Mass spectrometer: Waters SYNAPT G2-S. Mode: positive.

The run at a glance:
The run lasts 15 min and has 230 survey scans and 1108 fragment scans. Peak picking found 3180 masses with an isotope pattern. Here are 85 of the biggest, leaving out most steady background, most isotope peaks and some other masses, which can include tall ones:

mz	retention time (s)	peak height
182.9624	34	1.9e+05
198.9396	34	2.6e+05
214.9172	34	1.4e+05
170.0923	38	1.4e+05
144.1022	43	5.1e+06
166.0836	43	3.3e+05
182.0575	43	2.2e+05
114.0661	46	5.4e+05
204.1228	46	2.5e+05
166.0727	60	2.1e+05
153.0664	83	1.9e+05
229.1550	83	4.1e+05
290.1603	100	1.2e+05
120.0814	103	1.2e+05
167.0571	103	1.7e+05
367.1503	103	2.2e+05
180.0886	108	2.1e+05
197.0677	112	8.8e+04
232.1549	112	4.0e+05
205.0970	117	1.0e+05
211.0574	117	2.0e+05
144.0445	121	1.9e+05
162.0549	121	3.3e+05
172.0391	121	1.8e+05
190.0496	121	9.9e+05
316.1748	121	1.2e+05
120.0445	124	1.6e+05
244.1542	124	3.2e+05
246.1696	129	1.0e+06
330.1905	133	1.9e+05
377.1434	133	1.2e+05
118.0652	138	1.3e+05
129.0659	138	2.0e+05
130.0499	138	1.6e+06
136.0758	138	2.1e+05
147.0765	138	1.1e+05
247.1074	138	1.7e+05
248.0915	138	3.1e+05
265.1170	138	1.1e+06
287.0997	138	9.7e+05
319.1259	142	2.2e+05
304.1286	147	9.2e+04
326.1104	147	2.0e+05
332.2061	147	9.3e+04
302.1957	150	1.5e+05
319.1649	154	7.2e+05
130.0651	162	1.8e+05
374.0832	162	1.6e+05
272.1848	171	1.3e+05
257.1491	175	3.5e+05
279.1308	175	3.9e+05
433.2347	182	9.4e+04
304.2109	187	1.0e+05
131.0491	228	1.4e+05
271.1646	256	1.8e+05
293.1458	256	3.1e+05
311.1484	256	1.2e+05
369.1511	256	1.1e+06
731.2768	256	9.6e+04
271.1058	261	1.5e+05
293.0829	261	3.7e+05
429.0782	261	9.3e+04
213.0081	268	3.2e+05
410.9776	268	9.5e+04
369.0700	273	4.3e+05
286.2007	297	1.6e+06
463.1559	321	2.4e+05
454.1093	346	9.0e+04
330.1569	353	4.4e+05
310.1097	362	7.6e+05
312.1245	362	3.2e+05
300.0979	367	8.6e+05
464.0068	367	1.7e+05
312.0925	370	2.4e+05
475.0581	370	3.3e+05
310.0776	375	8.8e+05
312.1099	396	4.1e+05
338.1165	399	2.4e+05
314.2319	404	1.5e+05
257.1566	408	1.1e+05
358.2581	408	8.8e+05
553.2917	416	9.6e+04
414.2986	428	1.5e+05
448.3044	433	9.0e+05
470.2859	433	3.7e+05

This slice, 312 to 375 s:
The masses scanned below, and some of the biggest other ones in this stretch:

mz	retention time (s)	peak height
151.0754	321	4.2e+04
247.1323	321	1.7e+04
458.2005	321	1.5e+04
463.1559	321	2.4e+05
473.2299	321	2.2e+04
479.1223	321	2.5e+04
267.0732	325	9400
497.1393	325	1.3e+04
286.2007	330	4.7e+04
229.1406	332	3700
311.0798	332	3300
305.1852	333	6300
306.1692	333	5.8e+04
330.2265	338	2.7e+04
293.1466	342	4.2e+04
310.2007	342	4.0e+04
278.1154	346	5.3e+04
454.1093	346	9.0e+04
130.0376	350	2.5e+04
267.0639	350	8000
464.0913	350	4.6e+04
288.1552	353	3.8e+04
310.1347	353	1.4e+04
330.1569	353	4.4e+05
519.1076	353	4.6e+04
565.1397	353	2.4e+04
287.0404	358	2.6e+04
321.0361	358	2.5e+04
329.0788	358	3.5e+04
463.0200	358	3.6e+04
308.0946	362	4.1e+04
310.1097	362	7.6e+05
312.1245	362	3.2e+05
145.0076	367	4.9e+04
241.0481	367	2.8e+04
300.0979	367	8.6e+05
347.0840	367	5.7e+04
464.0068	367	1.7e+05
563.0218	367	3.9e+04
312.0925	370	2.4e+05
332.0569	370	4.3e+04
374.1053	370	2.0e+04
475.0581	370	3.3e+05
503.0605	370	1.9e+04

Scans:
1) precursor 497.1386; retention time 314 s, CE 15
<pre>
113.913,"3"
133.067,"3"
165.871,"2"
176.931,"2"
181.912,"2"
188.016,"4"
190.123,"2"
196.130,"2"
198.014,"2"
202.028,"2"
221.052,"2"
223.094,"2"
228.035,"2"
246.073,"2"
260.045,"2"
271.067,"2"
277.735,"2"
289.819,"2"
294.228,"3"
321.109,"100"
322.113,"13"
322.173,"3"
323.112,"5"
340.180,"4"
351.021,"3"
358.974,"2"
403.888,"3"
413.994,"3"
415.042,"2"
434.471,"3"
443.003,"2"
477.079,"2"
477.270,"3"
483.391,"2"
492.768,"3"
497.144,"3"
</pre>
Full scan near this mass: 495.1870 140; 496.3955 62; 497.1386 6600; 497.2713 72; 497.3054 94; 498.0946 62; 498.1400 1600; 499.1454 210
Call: Ion formula probably C24H26NaO10+. A better scan would help confirm this.
Peak formulas, by exact mass: 497.144 = C24H26NaO10+ precursor; 321.109 = C18H18NaO4+

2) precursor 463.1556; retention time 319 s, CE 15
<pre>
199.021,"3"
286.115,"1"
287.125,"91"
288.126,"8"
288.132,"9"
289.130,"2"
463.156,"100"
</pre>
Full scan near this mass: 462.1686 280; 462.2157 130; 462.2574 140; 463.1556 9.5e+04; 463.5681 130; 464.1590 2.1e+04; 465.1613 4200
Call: Likely formula C21H28O10 ([M+Na]+, ion C21H28NaO10+).
Peak formulas, by exact mass: 463.156 = C21H28NaO10+ precursor; 287.125 = C15H20NaO4+
Possible structures for C21H28O10 [M+Na]+ (probability): gamma-CEHC glucuronide, Cc1c(OC2OC(C(=O)O)C(O)C(O)C2O)cc2c(c1C)OC(C)(CCC(=O)O)CC2 0.44; something else 0.56

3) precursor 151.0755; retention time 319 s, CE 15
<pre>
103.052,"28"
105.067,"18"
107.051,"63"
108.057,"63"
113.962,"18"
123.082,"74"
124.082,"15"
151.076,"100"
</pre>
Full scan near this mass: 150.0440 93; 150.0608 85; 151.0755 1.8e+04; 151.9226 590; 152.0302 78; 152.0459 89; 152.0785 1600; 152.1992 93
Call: Losses from the precursor: CO to 123.082. Candidate ion formulas, none certain: C9H11O2+ 0.92. Assuming C9H11O2+: peaks explained: 123.082 C8H11O+, 107.051 C7H7O+.

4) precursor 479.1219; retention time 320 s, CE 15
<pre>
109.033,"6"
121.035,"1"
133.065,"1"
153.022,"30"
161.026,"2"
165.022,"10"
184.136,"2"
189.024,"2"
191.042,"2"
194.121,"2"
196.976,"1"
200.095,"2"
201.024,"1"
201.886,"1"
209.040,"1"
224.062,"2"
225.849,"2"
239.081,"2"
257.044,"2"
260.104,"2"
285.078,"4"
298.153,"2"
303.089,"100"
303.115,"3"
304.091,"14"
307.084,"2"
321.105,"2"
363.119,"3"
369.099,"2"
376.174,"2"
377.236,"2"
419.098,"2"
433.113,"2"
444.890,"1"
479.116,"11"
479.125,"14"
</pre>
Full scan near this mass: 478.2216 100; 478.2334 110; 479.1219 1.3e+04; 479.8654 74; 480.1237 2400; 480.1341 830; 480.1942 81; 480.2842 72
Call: Ion formula probably C22H23O12+. This ion alone may not settle the call.
Peak formulas, by exact mass: 479.116 = C22H23O12+ precursor; 303.089 = C16H15O6+; 285.078 = C16H13O5+

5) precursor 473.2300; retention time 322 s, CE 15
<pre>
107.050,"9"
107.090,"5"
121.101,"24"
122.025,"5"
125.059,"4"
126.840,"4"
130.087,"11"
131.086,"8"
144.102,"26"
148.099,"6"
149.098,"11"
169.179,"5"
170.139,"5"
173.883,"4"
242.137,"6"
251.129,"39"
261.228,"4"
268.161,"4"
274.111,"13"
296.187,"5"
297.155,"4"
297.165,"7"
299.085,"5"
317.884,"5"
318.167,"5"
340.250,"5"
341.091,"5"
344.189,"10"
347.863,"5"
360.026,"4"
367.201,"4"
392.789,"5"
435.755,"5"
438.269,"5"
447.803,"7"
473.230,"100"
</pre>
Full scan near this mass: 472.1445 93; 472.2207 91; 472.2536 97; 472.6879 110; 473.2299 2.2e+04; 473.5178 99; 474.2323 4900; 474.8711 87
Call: Losses from the precursor: C5H7NO3 to 344.189. By mass alone: 131.086 C10H11+, 121.101 C9H13+.

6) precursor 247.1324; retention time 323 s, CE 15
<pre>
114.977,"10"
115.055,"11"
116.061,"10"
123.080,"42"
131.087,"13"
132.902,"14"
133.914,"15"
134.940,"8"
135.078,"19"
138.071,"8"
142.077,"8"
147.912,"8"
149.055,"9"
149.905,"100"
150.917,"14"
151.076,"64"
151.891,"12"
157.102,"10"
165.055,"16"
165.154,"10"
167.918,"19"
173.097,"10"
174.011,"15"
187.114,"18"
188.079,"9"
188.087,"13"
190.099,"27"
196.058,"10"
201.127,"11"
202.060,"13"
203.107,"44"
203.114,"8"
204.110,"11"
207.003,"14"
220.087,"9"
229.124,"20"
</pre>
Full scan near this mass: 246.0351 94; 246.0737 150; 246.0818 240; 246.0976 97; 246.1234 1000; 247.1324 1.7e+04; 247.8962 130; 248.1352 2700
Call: Ion formula probably C15H19O3+.
Peak formulas, by exact mass: 229.124 = C15H17O2+; 203.107 = C13H15O2+; 201.127 = C14H17O+; 187.114 = C13H15O+; 173.097 = C12H13O+; 165.055 = C9H9O3+; 157.102 = C12H13+; 151.076 = C9H11O2+; 131.087 = C10H11+; 123.080 = C8H11O+; 115.055 = C9H7+

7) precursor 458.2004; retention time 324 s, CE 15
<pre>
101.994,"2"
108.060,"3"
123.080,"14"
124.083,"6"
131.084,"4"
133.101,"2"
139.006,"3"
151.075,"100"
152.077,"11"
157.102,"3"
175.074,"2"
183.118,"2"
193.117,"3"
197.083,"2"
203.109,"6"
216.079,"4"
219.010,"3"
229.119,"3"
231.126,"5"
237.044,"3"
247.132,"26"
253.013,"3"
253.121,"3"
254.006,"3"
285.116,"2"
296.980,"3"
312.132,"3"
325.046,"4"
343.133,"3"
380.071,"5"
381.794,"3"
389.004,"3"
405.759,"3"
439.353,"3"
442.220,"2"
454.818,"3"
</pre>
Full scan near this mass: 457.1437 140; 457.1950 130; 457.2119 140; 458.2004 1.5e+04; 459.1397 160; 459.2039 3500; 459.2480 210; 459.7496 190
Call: Appears at about the same time as scan 2, and the two masses fit one molecule, C21H28O10, as [M+Na]+ there and [M+NH4]+ here. So this ion is probably C21H32NO10+.
Peak formulas, by exact mass: 247.132 = C15H19O3+; 203.109 = C13H15O2+; 151.075 = C9H11O2+; 123.080 = C8H11O+
Possible structures for C21H28O10 [M+NH4]+ (probability): gamma-CEHC glucuronide, Cc1c(OC2OC(C(=O)O)C(O)C(O)C2O)cc2c(c1C)OC(C)(CCC(=O)O)CC2 0.40; something else 0.60

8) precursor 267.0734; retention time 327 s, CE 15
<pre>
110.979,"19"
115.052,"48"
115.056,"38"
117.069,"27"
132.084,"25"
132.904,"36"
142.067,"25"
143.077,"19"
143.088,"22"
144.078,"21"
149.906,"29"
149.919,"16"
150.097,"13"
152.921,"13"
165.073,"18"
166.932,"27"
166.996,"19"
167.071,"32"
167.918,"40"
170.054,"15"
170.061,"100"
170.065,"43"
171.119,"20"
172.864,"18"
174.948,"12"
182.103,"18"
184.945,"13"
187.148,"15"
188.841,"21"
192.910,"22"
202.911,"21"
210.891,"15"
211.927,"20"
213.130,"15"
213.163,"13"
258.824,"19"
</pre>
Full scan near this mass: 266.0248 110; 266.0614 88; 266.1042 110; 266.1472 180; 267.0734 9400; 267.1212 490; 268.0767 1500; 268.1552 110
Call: Ion formula probably C13H12N2NaO3+. A better scan would help confirm this. Much of the strong signal is not assigned to this ion.

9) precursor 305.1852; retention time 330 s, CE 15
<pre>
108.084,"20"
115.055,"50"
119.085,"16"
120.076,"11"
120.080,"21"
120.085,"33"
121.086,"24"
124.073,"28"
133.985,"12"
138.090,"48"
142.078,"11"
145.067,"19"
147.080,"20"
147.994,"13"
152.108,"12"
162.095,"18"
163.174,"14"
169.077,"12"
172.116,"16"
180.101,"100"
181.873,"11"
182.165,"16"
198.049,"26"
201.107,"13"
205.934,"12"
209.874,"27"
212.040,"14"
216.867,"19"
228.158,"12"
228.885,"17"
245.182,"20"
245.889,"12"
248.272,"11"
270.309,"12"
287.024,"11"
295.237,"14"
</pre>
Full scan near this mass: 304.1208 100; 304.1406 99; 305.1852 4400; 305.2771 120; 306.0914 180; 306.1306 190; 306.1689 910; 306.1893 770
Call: By mass alone: 152.108 C9H14NO+, 121.086 C5H13O3+, 115.055 C9H7+. Candidate ion formulas, none certain: C17H25N2O3+ 0.21.

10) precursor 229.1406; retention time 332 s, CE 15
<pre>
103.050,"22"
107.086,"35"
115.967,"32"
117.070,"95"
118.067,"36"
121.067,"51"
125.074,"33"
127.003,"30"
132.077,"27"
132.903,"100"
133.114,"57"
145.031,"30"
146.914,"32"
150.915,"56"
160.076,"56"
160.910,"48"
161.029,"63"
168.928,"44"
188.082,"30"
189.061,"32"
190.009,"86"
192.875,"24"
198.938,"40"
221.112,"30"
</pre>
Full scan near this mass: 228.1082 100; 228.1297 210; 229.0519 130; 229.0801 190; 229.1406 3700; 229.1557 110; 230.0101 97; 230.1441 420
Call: Unknown.

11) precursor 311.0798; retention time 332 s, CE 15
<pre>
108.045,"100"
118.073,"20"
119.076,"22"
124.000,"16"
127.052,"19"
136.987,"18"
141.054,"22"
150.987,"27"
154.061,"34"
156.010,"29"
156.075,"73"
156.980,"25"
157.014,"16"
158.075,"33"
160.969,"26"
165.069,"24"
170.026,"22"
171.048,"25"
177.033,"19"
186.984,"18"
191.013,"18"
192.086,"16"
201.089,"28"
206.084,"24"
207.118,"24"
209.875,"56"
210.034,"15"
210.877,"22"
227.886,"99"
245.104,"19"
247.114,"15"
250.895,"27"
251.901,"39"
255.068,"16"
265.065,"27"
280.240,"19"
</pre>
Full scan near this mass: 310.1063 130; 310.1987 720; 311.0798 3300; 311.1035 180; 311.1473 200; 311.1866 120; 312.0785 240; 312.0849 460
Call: [M+H]+ of C12H14N4O4S; best candidate, uncertain: Sulfadimethoxine, COc1cc(NS(=O)(=O)c2ccc(N)cc2)nc(OC)n1.

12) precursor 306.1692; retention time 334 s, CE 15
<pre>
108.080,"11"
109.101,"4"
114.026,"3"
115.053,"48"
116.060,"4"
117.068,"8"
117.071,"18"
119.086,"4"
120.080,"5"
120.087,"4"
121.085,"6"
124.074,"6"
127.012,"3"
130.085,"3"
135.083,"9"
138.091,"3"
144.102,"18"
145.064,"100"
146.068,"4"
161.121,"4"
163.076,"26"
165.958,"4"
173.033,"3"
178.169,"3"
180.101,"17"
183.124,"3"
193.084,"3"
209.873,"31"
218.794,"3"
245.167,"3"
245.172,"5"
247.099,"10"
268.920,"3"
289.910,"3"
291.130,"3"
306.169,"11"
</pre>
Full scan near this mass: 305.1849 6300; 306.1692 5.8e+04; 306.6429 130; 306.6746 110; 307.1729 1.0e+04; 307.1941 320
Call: Composition C17H24NO4+; not identified further.
Peak formulas, by exact mass: 306.169 = C17H24NO4+ precursor; 180.101 = C10H14NO2+; 163.076 = C10H11O2+; 145.064 = C10H9O+; 144.102 = C7H14NO2+; 121.085 = C5H13O3+; 120.080 = C8H10N+; 119.086 = C9H11+; 117.071 = C9H9+; 115.053 = C9H7+; 108.080 = C7H10N+

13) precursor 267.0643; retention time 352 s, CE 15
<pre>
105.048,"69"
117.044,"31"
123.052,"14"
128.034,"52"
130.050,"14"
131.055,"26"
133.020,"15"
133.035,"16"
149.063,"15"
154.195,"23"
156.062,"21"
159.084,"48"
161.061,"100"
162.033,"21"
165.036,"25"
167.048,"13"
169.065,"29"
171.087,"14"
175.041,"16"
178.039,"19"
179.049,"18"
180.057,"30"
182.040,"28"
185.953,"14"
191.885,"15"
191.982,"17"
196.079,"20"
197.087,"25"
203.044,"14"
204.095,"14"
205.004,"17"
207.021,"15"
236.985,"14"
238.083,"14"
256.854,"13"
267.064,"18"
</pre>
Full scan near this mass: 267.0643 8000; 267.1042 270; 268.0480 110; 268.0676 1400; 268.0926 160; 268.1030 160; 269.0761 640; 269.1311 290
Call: By mass alone: 130.050 C5H8NO3+, 128.034 C5H6NO3+.

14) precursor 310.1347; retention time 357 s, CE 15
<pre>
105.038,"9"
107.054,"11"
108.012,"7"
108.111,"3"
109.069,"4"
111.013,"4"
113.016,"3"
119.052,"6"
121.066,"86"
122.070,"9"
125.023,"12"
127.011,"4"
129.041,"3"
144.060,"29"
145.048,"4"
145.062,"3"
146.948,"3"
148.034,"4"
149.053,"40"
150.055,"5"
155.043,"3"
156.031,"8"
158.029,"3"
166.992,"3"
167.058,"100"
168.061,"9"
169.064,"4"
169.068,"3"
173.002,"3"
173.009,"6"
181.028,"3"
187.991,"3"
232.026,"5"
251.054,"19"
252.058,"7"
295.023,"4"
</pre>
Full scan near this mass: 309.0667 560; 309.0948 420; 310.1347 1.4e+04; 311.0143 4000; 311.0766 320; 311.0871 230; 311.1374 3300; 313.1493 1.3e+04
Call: Losses from the precursor: C8H13NO5 to 107.054. By mass alone: 121.066 C8H9O+.

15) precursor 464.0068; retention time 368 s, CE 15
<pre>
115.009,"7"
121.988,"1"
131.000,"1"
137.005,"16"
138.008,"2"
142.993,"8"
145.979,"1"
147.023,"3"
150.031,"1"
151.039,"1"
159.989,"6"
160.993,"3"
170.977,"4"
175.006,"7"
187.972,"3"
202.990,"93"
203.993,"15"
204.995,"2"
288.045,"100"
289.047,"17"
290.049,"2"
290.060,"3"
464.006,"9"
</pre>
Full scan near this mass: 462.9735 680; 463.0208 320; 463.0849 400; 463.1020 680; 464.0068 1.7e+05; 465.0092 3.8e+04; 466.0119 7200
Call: Candidate ion formulas, none certain: C14H14N3O11S2+ 0.28.

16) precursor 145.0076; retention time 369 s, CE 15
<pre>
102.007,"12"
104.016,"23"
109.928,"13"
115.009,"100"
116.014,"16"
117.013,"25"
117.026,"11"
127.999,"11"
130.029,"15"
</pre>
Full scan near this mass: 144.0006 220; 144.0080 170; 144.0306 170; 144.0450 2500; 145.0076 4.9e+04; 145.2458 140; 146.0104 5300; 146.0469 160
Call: Losses from the precursor: CO to 117.013. Candidate ion formulas, none certain: C4H5N2O2S+ 0.16.

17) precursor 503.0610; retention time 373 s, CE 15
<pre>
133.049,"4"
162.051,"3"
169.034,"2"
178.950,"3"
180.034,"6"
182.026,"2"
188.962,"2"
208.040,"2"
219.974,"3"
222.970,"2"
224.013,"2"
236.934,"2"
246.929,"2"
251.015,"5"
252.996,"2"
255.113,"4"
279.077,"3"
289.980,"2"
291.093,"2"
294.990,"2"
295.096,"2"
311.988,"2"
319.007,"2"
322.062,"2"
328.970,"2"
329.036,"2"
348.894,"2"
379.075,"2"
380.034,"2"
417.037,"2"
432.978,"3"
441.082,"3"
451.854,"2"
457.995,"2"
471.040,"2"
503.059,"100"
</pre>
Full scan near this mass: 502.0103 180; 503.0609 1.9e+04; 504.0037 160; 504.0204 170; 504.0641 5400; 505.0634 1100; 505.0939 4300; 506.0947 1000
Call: Candidate ion formulas, none certain: C13H21N4O13P2+ 0.14.

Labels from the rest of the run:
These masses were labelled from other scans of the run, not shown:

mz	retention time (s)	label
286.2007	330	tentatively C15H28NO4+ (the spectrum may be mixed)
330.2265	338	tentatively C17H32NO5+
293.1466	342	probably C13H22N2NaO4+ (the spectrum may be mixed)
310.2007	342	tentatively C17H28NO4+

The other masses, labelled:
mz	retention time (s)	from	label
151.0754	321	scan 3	no label
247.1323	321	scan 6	tentatively C15H19O3+
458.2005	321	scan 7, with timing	probably [M+NH4]+ of the molecule that gives 463.1559 (C21H28O10)
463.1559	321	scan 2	probably C21H28O10 [M+Na]+
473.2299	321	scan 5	no label
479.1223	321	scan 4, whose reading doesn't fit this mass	no label
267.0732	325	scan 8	tentatively C13H12N2NaO3+ (the spectrum may be mixed)
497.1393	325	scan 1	tentatively C24H26NaO10+
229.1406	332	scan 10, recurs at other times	no label (perhaps background, or a peak's tail)
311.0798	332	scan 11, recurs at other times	tentatively Sulfadimethoxine, C12H14N4O4S [M+H]+, often an added standard (perhaps background, or a peak's tail)
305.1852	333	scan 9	no label
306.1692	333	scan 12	C17H24NO4+
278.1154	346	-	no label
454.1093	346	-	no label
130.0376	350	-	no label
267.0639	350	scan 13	no label
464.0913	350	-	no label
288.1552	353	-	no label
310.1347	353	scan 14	no label
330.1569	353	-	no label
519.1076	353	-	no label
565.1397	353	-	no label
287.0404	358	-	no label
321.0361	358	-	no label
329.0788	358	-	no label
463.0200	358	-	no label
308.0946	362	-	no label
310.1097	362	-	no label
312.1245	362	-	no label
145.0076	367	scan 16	no label
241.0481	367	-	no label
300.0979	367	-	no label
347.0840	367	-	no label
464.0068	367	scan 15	no label
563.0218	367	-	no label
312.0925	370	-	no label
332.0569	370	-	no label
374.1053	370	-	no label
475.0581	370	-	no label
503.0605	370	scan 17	no label

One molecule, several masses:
- At 321 s, 2 masses probably come from one molecule, C21H28O10: 463.1559 [M+Na]+ and 458.2005 [M+NH4]+.